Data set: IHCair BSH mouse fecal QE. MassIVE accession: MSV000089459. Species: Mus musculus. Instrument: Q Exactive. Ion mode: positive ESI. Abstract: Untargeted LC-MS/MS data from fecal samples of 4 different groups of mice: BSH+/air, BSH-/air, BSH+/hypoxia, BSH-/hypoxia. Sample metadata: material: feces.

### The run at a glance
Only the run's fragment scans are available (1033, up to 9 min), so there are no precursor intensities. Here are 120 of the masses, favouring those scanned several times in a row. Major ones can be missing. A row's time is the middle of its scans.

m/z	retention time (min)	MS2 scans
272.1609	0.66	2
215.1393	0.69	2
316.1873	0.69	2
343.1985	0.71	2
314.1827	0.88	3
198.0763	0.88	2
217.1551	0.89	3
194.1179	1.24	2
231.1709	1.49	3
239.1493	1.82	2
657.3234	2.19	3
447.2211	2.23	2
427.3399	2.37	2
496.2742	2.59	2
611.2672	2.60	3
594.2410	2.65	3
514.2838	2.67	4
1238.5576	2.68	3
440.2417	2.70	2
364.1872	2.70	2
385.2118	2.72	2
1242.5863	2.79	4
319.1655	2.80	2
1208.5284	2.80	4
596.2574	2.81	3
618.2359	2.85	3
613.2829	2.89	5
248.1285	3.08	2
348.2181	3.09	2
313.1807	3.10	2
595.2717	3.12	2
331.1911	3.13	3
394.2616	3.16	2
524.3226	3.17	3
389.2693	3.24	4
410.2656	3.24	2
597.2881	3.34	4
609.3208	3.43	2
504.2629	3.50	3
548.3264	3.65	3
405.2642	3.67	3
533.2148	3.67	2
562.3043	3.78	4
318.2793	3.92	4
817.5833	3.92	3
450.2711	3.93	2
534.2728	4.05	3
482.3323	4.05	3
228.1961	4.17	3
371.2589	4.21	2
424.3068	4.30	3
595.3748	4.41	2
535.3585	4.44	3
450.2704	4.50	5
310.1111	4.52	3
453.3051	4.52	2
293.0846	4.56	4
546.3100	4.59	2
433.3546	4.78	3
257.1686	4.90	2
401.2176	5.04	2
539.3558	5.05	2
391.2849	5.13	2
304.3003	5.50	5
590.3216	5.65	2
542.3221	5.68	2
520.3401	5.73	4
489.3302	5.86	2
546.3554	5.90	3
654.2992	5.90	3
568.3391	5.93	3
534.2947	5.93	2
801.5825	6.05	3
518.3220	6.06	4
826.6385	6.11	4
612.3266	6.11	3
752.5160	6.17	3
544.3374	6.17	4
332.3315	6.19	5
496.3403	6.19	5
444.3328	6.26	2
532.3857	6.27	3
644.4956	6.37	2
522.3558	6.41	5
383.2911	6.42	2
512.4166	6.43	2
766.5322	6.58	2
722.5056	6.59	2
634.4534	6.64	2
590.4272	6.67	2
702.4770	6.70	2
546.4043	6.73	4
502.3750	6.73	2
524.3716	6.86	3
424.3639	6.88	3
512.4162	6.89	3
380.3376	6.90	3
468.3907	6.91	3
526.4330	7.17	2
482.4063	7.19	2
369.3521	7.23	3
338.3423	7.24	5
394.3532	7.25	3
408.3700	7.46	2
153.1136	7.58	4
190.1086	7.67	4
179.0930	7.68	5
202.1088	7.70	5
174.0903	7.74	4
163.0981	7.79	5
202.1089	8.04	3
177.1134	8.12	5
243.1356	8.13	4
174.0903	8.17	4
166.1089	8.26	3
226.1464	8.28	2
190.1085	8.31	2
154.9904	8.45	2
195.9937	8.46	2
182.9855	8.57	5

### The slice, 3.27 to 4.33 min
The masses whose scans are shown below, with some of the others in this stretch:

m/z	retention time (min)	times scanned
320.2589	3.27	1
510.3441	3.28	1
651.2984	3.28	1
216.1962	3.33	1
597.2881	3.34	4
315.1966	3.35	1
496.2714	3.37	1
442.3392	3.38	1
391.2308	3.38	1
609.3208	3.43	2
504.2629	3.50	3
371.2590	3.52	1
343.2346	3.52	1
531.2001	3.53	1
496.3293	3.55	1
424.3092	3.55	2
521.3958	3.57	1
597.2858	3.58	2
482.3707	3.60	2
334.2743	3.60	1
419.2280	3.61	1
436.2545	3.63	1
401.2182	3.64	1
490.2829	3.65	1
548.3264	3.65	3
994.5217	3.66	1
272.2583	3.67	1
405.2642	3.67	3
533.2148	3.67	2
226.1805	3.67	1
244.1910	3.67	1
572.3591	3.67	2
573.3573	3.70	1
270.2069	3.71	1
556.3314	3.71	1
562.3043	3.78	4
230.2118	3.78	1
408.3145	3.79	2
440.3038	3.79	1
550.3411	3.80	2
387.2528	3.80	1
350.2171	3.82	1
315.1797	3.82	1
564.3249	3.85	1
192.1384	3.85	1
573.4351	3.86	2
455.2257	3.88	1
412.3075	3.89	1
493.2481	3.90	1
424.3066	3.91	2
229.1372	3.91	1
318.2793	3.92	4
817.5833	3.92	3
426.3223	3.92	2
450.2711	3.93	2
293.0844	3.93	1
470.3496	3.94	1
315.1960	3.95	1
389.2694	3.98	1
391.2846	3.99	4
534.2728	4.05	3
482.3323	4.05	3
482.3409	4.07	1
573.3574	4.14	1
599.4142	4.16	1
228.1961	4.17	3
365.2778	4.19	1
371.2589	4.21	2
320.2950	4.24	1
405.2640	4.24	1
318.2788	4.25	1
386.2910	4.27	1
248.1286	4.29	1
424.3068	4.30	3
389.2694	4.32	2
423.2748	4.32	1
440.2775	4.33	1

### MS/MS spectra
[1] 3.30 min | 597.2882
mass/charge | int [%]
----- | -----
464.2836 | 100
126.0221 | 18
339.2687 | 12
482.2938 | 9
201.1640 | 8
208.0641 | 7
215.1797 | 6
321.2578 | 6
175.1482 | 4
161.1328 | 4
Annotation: Ion formula C26H49N2O9S2+; adduct and structure open.

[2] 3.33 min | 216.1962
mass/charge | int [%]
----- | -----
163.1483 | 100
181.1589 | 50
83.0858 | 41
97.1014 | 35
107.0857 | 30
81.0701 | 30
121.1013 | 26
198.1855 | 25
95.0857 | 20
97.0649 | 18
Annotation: Ion formula C12H26NO2+; adduct and structure open.
Peak formulas, by exact mass: 81.0701: C6H9+; 83.0858: C6H11+; 95.0857: C7H11+; 97.0649: C6H9O+; 97.1014: C7H13+; 107.0857: C8H11+; 121.1013: C9H13+; 163.1483: C12H19+ (2 H2O + NH3 lost); 181.1589: C12H21O+ (H2O + NH3 lost); 198.1855: C12H24NO+ (H2O lost)

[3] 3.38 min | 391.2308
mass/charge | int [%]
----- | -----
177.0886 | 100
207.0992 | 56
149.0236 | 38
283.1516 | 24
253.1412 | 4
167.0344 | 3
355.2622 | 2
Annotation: C15H30N6O6, seen as [M+H]+. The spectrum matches Hexa(methoxymethyl)melamine, COCN(COC)c1nc(N(COC)COC)nc(N(COC)COC)n1 (MSI level 2). (Organonitrogen compounds).
Peak formulas, by exact mass: 177.0886: C7H9N6+; 207.0992: C8H11N6O+

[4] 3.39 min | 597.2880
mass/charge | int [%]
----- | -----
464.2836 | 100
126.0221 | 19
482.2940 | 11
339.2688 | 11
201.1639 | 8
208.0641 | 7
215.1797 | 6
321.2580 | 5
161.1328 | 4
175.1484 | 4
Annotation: Ion formula C26H49N2O9S2+; adduct and structure open.

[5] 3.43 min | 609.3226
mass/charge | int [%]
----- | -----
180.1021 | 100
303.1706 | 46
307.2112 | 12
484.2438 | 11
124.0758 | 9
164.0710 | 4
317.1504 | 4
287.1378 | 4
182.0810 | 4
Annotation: By mass alone: 124.0758 C7H10NO+.

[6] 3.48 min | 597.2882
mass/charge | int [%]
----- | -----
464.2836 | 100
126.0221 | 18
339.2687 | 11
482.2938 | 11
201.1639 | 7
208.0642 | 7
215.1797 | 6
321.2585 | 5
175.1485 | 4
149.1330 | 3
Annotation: Ion formula C26H49N2O9S2+; adduct and structure open.

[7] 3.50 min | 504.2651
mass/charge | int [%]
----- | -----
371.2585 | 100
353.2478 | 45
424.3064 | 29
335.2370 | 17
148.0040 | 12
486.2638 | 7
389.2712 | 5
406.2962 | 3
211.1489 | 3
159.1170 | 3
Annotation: Ion formula probably C24H42NO8S+.

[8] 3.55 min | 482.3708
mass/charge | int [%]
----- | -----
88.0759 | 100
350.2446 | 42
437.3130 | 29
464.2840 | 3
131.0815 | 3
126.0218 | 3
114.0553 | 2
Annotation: Candidate ion formulas, none certain: C24H52NO8+ 0.11. Neutral losses: C2H7N to 437.3130. By mass alone: 88.0759 C4H10NO+.

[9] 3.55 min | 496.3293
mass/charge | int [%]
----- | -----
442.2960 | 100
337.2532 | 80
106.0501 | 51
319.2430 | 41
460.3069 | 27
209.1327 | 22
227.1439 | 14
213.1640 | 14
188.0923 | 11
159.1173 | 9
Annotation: [M+H]+ of Ser-CA (C27H45NO7); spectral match. CC(CCC(=O)NC(CO)C(=O)O)C1CCC2C3C(O)CC4CC(O)CCC4(C)C3CC(O)C12C Isomers are not excluded. Belongs to Lipids and lipid-like molecules / Steroids and steroid derivatives.
Peak formulas, by exact mass: 106.0501: C3H8NO3+; 159.1173: C12H15+; 188.0923: C8H14NO4+; 209.1327: C16H17+; 213.1640: C16H21+; 227.1439: C16H19O+; 319.2430: C24H31+; 337.2532: C24H33O+; 442.2960: C27H40NO4+ (3 H2O lost); 460.3069: C27H42NO5+ (2 H2O lost)

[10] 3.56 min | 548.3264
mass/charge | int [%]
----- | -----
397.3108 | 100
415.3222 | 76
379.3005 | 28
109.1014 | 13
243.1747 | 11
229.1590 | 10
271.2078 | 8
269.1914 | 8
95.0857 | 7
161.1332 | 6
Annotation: Likely formula C27H46O8S ([M+NH4]+, ion C27H50NO8S+).

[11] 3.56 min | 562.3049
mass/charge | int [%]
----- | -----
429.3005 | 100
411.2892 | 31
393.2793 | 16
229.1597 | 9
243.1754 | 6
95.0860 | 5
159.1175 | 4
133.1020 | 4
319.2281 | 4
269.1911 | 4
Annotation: Likely formula C27H44O9S ([M+NH4]+, ion C27H48NO9S+).

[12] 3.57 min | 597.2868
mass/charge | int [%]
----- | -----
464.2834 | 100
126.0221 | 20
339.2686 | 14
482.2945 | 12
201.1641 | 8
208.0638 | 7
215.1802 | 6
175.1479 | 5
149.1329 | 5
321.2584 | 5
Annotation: Ion formula C26H49N2O9S2+; adduct and structure open.

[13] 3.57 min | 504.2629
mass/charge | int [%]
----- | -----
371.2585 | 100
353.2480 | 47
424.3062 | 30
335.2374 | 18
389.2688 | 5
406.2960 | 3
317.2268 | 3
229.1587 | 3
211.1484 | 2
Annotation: Ion formula probably C24H42NO8S+.

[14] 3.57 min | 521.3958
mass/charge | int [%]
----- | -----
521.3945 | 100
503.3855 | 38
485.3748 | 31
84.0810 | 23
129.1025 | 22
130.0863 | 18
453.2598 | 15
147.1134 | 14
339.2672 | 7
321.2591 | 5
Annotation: Likely formula C30H52N2O5 ([M+H]+, ion C30H53N2O5+). Likely class: Steroids and steroid derivatives.
Peak formulas, by exact mass: 84.0810: C5H10N+; 129.1025: C6H13N2O+; 130.0863: C6H12NO2+; 147.1134: C6H15N2O2+; 485.3748: C30H49N2O3+ (2 H2O lost); 503.3855: C30H51N2O4+ (H2O lost); 521.3945: C30H53N2O5+ (precursor)

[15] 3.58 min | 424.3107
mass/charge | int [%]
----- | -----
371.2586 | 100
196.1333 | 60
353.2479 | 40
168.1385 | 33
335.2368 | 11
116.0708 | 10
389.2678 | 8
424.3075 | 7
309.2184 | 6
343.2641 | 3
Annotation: By mass alone: 168.1385 C10H18NO+, 116.0708 C5H10NO2+.

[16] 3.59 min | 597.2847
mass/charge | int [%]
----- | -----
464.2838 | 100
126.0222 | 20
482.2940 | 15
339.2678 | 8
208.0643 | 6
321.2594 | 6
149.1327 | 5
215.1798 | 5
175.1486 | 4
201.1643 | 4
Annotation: Ion formula C26H49N2O9S2+; adduct and structure open.

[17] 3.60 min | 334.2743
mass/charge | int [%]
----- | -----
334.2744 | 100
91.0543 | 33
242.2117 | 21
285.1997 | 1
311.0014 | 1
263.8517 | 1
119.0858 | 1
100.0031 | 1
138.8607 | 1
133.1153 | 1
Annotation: Likely formula C21H36NO2 ([M]+, ion C21H36NO2+).
Peak formulas, by exact mass: 91.0543: C7H7+; 242.2117: C14H28NO2+ (C7H8 lost); 334.2744: C21H36NO2+ (precursor)
Structure candidates for C21H36NO2 [M]+, most likely first: C[N+](C)(CCCCCCCCCCCC(=O)O)Cc1ccccc1 (in silico): 15%; benzyl-(2-decoxy-2-oxoethyl)-dimethylazanium, CCCCCCCCCCOC(=O)C[N+](C)(C)Cc1ccccc1: 5%; other: 80%

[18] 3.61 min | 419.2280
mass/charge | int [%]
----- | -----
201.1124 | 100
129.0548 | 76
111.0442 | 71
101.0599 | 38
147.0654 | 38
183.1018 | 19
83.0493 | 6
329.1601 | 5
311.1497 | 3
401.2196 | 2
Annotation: [M+H]+ of C20H34O9; best candidate, uncertain: (AA-BD)2 linear, O=C(O)CCCCC(=O)OCCCCOC(=O)CCCCC(=O)OCCCCO. Likely class: Hydroxy acids and derivatives.
Peak formulas, by exact mass: 83.0493: C5H7O+; 101.0599: C5H9O2+; 111.0442: C6H7O2+; 129.0548: C6H9O3+; 147.0654: C6H11O4+; 183.1018: C10H15O3+; 201.1124: C10H17O4+; 329.1601: C16H25O7+ (C4H10O2 lost)
Structure candidates for C20H34O9 [M+H]+, most likely first: (AA-BD)2 linear, O=C(O)CCCCC(=O)OCCCCOC(=O)CCCCC(=O)OCCCCO: 61%; other: 39%

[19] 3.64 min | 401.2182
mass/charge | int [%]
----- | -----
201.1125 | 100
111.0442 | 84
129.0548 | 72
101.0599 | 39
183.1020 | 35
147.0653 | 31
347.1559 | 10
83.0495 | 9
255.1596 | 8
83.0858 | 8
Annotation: Appears at about the same time as scan 18, and together they fit one molecule, C20H34O9, as [M+H]+ there and [M+H-H2O]+ here. The ion is then C20H33O8+.
Peak formulas, by exact mass: 83.0495: C5H7O+; 83.0858: C6H11+; 101.0599: C5H9O2+; 111.0442: C6H7O2+; 129.0548: C6H9O3+; 147.0653: C6H11O4+; 183.1020: C10H15O3+; 201.1125: C10H17O4+; 255.1596: C14H23O4+

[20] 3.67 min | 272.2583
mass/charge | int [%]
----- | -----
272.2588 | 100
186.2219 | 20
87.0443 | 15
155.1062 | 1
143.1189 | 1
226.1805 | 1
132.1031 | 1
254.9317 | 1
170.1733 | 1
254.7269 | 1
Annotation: Likely 3-carboxypropyl-decyl-dimethylazanium, CCCCCCCCCC[N+](C)(C)CCCC(=O)O or a close isomer (C16H34NO2, [M]+). Likely class: Fatty Acyls.
Peak formulas, by exact mass: 87.0443: C4H7O2+; 186.2219: C12H28N+ (C4H6O2 lost); 272.2588: C16H34NO2+ (precursor)

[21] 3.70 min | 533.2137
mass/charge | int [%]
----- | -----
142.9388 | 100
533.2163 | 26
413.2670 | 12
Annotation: Ion formula probably C26H42ClO5S2+. This scan alone may not settle the call.
Peak formulas, by exact mass: 142.9388: C2H4ClOS2+; 533.2163: C26H42ClO5S2+ (precursor)

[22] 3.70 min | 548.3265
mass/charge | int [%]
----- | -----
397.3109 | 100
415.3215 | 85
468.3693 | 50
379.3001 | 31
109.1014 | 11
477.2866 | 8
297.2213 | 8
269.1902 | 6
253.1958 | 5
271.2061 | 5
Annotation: Ion formula C27H50NO8S+; adduct and structure open.

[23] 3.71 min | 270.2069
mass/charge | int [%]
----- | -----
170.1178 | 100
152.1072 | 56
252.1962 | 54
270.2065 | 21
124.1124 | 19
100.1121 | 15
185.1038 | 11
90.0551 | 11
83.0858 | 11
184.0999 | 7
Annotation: Likely formula C15H27NO3 ([M+H]+, ion C15H28NO3+).
Peak formulas, by exact mass: 83.0858: C6H11+; 90.0551: C3H8NO2+; 100.1121: C6H14N+; 124.1124: C8H14N+; 152.1072: C9H14NO+; 170.1178: C9H16NO2+; 252.1962: C15H26NO2+ (H2O lost); 270.2065: C15H28NO3+ (precursor)

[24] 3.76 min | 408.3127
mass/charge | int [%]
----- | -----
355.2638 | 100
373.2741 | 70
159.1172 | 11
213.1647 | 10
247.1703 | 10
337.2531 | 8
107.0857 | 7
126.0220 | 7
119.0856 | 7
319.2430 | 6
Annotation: [M+NH4]+ of C24H38O4; a weak lead is 7alpha-hydroxy-3-oxo-5beta-cholan-24-oate, CC(CCC(=O)O)C1CCC2C3C(O)CC4CC(=O)CCC4(C)C3CCC12C or something close to it. Likely class: Steroids and steroid derivatives.
Peak formulas, by exact mass: 107.0857: C8H11+; 119.0856: C9H11+; 159.1172: C12H15+; 213.1647: C16H21+; 247.1703: C16H23O2+; 319.2430: C24H31+; 337.2531: C24H33O+; 355.2638: C24H35O2+ (2 H2O + NH3 lost); 373.2741: C24H37O3+ (H2O + NH3 lost)

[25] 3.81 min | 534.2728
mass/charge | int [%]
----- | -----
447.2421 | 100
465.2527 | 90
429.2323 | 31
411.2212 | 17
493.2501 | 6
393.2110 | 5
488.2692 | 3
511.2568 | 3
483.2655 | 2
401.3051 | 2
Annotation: Candidate ion formulas, none certain: C32H37N3NaO3+ 0.10.

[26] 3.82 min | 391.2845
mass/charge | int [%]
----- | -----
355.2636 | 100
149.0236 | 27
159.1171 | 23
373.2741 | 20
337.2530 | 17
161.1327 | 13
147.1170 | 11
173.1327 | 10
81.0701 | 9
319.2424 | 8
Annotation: cholic acid, C24H40O5, [M+H-H2O]+, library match (level 2). SMILES CC(CCC(=O)O)C1CCC2C3C(O)CC4CC(O)CCC4(C)C3CC(O)C12C Could also be Muricholic acid (CC(CCC(=O)O)C1CCC2C3C(O)C(O)C4CC(O)CCC4(C)C3CCC12C). (Lipids and lipid-like molecules > Steroids and steroid derivatives).
Peak formulas, by exact mass: 81.0701: C6H9+; 147.1170: C11H15+; 149.0236: C8H5O3+; 159.1171: C12H15+; 161.1327: C12H17+; 173.1327: C13H17+; 319.2424: C24H31+; 337.2530: C24H33O+ (3 H2O lost); 355.2636: C24H35O2+ (2 H2O lost); 373.2741: C24H37O3+ (H2O lost)

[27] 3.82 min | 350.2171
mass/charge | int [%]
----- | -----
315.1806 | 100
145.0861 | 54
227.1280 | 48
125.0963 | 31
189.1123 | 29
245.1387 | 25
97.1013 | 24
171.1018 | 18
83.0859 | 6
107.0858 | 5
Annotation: Ion formula probably C16H32NO7+.
Peak formulas, by exact mass: 83.0859: C6H11+; 97.1013: C7H13+; 107.0858: C8H11+; 125.0963: C8H13O+; 145.0861: C7H13O3+; 171.1018: C9H15O3+; 189.1123: C9H17O4+; 245.1387: C12H21O5+; 315.1806: C16H27O6+ (H2O + NH3 lost)

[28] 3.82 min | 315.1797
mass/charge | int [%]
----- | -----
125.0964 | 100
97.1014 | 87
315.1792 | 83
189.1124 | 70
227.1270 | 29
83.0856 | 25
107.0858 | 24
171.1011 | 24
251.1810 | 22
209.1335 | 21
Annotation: Ion formula probably C16H27O6+.
Peak formulas, by exact mass: 83.0856: C6H11+; 97.1014: C7H13+; 107.0858: C8H11+; 125.0964: C8H13O+; 171.1011: C9H15O3+; 189.1124: C9H17O4+; 315.1792: C16H27O6+ (precursor)

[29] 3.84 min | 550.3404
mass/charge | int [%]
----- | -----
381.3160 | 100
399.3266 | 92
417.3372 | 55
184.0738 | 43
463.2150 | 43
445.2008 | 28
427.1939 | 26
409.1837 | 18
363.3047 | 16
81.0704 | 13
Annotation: By mass alone: 81.0704 C6H9+.

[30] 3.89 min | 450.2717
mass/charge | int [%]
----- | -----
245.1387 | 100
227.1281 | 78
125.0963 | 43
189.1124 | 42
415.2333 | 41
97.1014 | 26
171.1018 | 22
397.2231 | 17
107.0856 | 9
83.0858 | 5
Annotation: Ion formula probably C21H40NO9+.
Peak formulas, by exact mass: 83.0858: C6H11+; 97.1014: C7H13+; 107.0856: C8H11+; 125.0963: C8H13O+; 171.1018: C9H15O3+; 189.1124: C9H17O4+; 227.1281: C12H19O4+; 245.1387: C12H21O5+; 397.2231: C21H33O7+ (2 H2O + NH3 lost); 415.2333: C21H35O8+ (H2O + NH3 lost)

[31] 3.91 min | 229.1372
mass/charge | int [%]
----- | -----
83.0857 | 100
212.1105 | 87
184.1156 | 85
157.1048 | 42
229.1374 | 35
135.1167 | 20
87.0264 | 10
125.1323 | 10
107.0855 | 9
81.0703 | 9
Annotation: Ion formula C11H21N2OS+; adduct and structure open.
Peak formulas, by exact mass: 81.0703: C6H9+; 83.0857: C6H11+; 87.0264: C4H7S+; 107.0855: C8H11+; 125.1323: C9H17+; 135.1167: C10H15+ (CH6N2OS lost); 157.1048: C9H17S+ (C2H4N2O lost); 184.1156: C10H18NS+ (CH3NO lost); 212.1105: C11H18NOS+ (NH3 lost); 229.1374: C11H21N2OS+ (precursor)

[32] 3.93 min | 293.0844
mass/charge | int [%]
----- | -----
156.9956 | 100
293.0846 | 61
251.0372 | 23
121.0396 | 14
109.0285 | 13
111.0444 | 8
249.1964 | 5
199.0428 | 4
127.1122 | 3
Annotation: C15H16O4S, seen as [M+H]+; assigned to 4-((4-Isopropoxyphenyl)sulfonyl)phenol, CC(C)Oc1ccc(S(=O)(=O)c2ccc(O)cc2)cc1. Likely class: Benzene and substituted derivatives.
Peak formulas, by exact mass: 109.0285: C6H5O2+; 111.0444: C6H7O2+; 156.9956: C6H5O3S+; 199.0428: C9H11O3S+ (C6H6O lost); 251.0372: C12H11O4S+ (C3H6 lost); 293.0846: C15H17O4S+ (precursor)
Structure candidates for C15H16O4S [M+H]+, most likely first: 4-((4-Isopropoxyphenyl)sulfonyl)phenol, CC(C)Oc1ccc(S(=O)(=O)c2ccc(O)cc2)cc1: 91%; other: 9%

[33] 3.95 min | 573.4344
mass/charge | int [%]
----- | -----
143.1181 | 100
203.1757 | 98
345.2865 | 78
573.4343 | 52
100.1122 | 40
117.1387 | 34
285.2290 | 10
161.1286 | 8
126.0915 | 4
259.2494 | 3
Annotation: Candidate ion formulas, none certain: C28H57N6O6+ 0.11. By mass alone: 161.1286 C7H17N2O2+, 143.1181 C7H15N2O+, 117.1387 C6H17N2+, 100.1122 C6H14N+.

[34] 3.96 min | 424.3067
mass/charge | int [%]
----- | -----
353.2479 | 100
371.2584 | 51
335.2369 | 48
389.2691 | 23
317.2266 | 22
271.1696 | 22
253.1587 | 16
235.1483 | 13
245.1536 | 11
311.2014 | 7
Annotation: [M+NH4]+ of C24H38O5; best candidate, uncertain: 7-Ketodeoxycholic acid, CC(CCC(=O)O)C1CCC2C3C(=O)CC4CC(O)CCC4(C)C3CC(O)C12C. Likely class: Steroids and steroid derivatives.
Peak formulas, by exact mass: 311.2014: C21H27O2+; 335.2369: C24H31O+; 353.2479: C24H33O2+; 371.2584: C24H35O3+ (2 H2O + NH3 lost); 389.2691: C24H37O4+ (H2O + NH3 lost)
Structure candidates for C24H38O5 [M+NH4]+, most likely first: 7-Ketodeoxycholic acid, CC(CCC(=O)O)C1CCC2C3C(=O)CC4CC(O)CCC4(C)C3CC(O)C12C: 66%; other: 34%

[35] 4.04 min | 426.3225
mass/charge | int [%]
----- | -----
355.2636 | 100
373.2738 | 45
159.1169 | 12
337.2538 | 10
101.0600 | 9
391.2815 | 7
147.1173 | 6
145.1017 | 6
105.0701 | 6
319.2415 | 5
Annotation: This mass peaks at the same time as that of scan 26, and the two masses fit one molecule, C24H40O5, as [M+H-H2O]+ there and [M+NH4]+ here. Going by this scan only: Likely Muricholic acid, CC(CCC(=O)O)C1CCC2C3C(O)C(O)C4CC(O)CCC4(C)C3CCC12C (C24H40O5, [M+NH4]+). Likely class: Steroids and steroid derivatives.
Peak formulas, by exact mass: 101.0600: C5H9O2+; 105.0701: C8H9+; 145.1017: C11H13+; 147.1173: C11H15+; 159.1169: C12H15+; 337.2538: C24H33O+; 355.2636: C24H35O2+; 373.2738: C24H37O3+ (2 H2O + NH3 lost)
Structure candidates for C24H40O5 [M+NH4]+, most likely first: Muricholic acid, CC(CCC(=O)O)C1CCC2C3C(O)C(O)C4CC(O)CCC4(C)C3CCC12C: 72%; CC(CCC(=O)O)C1CCC2C3C(O)CC4CC(O)CCC4(C)C3C(O)CC12C: 5%; other: 23%

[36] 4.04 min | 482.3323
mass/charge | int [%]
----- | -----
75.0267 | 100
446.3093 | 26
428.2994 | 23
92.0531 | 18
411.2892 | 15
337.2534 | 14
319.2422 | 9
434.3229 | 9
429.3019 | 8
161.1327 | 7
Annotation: [M+H]+ of C27H47NO4S; best candidate, uncertain: CSCCNC(=O)CCC(C)C1CCC2C3C(O)C(O)C4CC(O)CCC4(C)C3CCC12C. Likely class: Steroids and steroid derivatives.
Peak formulas, by exact mass: 75.0267: C3H7S+; 92.0531: C3H10NS+; 161.1327: C12H17+; 319.2422: C24H31+; 337.2534: C24H33O+; 428.2994: C27H42NOS+ (3 H2O lost); 446.3093: C27H44NO2S+ (2 H2O lost)
Structure candidates for C27H47NO4S [M+H]+, most likely first: CSCCNC(=O)CCC(C)C1CCC2C3C(O)C(O)C4CC(O)CCC4(C)C3CCC12C: 56%; CSCCNC(=O)CCC(C)C1CCC2C3C(O)CC4CC(O)CCC4(C)C3CC(O)C12C: 17%; other: 27%

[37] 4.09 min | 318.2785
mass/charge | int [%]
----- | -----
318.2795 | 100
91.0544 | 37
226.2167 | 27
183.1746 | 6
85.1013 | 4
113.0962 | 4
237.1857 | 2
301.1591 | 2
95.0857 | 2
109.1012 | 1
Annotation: Likely formula C21H36NO ([M]+, ion C21H36NO+). Likely class: Benzene and substituted derivatives.
Peak formulas, by exact mass: 85.1013: C6H13+; 91.0544: C7H7+; 95.0857: C7H11+; 113.0962: C7H13O+; 183.1746: C12H23O+; 226.2167: C14H28NO+ (C7H8 lost); 318.2795: C21H36NO+ (precursor)
Structure candidates for C21H36NO [M]+, most likely first: CCCCCCC(=O)CCCCC[N+](C)(C)Cc1ccccc1 (in silico): 18%; other: 82%

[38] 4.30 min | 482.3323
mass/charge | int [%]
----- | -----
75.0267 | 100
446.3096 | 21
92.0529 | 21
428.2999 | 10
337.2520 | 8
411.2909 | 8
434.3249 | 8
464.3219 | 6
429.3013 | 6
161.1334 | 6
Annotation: [M+H]+ of C27H47NO4S; best candidate, uncertain: CSCCNC(=O)CCC(C)C1CCC2C3C(O)C(O)C4CC(O)CCC4(C)C3CCC12C. Likely class: Steroids and steroid derivatives.
Peak formulas, by exact mass: 75.0267: C3H7S+; 92.0529: C3H10NS+; 161.1334: C12H17+; 337.2520: C24H33O+; 428.2999: C27H42NOS+ (3 H2O lost); 446.3096: C27H44NO2S+ (2 H2O lost); 464.3219: C27H46NO3S+ (H2O lost)
Structure candidates for C27H47NO4S [M+H]+, most likely first: CSCCNC(=O)CCC(C)C1CCC2C3C(O)C(O)C4CC(O)CCC4(C)C3CCC12C: 56%; CSCCNC(=O)CCC(C)C1CCC2C3C(O)CC4CC(O)CCC4(C)C3CC(O)C12C: 17%; other: 27%

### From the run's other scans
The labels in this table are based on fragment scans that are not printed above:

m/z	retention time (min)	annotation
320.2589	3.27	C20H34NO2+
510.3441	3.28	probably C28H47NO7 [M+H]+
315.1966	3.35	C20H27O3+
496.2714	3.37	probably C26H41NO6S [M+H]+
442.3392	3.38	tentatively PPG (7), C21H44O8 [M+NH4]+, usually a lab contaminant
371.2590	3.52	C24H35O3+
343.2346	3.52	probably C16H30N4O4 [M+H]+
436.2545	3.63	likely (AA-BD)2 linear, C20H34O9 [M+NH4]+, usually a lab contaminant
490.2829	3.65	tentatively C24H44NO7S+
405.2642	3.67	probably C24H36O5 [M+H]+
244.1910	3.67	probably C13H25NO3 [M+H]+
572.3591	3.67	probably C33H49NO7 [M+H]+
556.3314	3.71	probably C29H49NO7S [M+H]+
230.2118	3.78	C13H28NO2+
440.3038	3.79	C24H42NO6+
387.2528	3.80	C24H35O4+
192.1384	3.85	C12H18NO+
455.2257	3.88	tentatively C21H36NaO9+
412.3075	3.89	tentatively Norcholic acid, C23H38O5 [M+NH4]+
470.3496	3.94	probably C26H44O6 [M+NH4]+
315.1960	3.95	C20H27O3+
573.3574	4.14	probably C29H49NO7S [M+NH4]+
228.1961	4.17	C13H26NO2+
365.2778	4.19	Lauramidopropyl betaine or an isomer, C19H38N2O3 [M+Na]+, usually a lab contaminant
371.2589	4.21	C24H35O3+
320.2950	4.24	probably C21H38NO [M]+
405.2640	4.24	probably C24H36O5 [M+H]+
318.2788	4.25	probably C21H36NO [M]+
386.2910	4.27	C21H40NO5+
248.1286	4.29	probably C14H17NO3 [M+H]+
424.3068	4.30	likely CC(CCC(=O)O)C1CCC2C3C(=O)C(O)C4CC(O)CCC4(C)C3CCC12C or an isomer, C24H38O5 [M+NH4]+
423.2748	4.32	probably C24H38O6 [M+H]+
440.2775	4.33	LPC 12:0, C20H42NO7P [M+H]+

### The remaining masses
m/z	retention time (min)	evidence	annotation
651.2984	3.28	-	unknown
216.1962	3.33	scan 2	C12H26NO2+
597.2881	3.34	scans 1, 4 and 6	probably C26H49N2O9S2+
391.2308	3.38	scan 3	putatively Hexa(methoxymethyl)melamine, C15H30N6O6 [M+H]+, usually a lab contaminant
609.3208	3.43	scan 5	unknown
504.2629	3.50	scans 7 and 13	tentatively C24H42NO8S+
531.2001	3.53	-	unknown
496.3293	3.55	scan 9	putatively Ser-CA, C27H45NO7 [M+H]+
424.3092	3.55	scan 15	unknown
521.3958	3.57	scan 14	probably C30H52N2O5 [M+H]+
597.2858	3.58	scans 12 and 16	probably C26H49N2O9S2+
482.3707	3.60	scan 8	unknown
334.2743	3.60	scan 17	probably C21H36NO2 [M]+
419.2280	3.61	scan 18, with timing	probably [M+H]+ of the molecule that gives 436.2545 (likely (AA-BD)2 linear), usually a lab contaminant
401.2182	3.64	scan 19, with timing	probably [M+H-H2O]+ of the molecule that gives 436.2545 (likely (AA-BD)2 linear), usually a lab contaminant
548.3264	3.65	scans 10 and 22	probably C27H46O8S [M+NH4]+
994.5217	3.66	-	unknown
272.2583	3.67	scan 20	likely 3-carboxypropyl-decyl-dimethylazanium or an isomer, C16H34NO2 [M]+, usually a lab contaminant
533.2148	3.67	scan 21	tentatively C26H42ClO5S2+
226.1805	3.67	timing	probably [M+H-H2O]+ of the molecule that gives 244.1910 (C13H25NO3)
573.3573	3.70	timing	probably [M+NH4]+ of the molecule that gives 556.3314 (C29H49NO7S)
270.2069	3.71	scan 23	probably C15H27NO3 [M+H]+
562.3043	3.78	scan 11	probably C27H44O9S [M+NH4]+
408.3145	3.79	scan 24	tentatively 7alpha-hydroxy-3-oxo-5beta-cholan-24-oate or an isomer, C24H38O4 [M+NH4]+
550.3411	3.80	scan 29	unknown
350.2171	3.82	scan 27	tentatively C16H32NO7+
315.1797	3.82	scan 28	tentatively C16H27O6+
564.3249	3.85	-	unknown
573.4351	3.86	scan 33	unknown
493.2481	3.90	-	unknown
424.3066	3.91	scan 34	tentatively 7-Ketodeoxycholic acid, C24H38O5 [M+NH4]+
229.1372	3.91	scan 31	C11H21N2OS+
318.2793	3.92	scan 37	probably C21H36NO [M]+
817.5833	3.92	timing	probably [2M+H]+ of the molecule that gives 426.3223 (likely Muricholic acid)
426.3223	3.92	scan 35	likely Muricholic acid, C24H40O5 [M+NH4]+
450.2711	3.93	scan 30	tentatively C21H40NO9+
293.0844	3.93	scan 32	4-((4-Isopropoxyphenyl)sulfonyl)phenol, C15H16O4S [M+H]+, usually a lab contaminant
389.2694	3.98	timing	probably [M+H-H2O]+ of the molecule that gives 424.3066 (tentatively 7-Ketodeoxycholic acid)
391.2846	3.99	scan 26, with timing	putatively cholic acid or an isomer, C24H40O5 [M+H-H2O]+, though it may just be [M+H-H2O]+ of the molecule that gives 426.3223 (likely Muricholic acid)
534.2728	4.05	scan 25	unknown
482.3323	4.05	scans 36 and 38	tentatively CSCCNC(=O)CCC(C)C1CCC2C3C(O)C(O)C4CC(O)CCC4(C)C3CCC12C, C27H47NO4S [M+H]+
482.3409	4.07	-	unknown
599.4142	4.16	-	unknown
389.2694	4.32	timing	probably [M+H-H2O]+ of the molecule that gives 424.3068 (C24H38O5)

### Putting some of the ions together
- At 3.63 min, 3 masses probably come from one molecule, likely (AA-BD)2 linear (C20H34O9), usually a lab contaminant: 436.2545 [M+NH4]+, 419.2280 [M+H]+ and 401.2182 [M+H-H2O]+.
- At 3.67 min, 2 masses probably come from one molecule, C13H25NO3: 244.1910 [M+H]+ and 226.1805 [M+H-H2O]+.
- At 3.71 min, 2 masses probably come from one molecule, C29H49NO7S: 556.3314 [M+H]+ and 573.3573 [M+NH4]+.
- At 3.91 min, 2 masses probably come from one molecule, tentatively 7-Ketodeoxycholic acid (C24H38O5): 424.3066 [M+NH4]+ and 389.2694 [M+H-H2O]+.
- At 3.92 min, 2 masses probably come from one molecule, likely Muricholic acid (C24H40O5): 426.3223 [M+NH4]+ and 817.5833 [2M+H]+.
- At 4.30 min, 2 masses probably come from one molecule, likely CC(CCC(=O)O)C1CCC2C3C(=O)C(O)C4CC(O)CCC4(C)C3CCC12C or an isomer (C24H38O5): 424.3068 [M+NH4]+ and 389.2694 [M+H-H2O]+.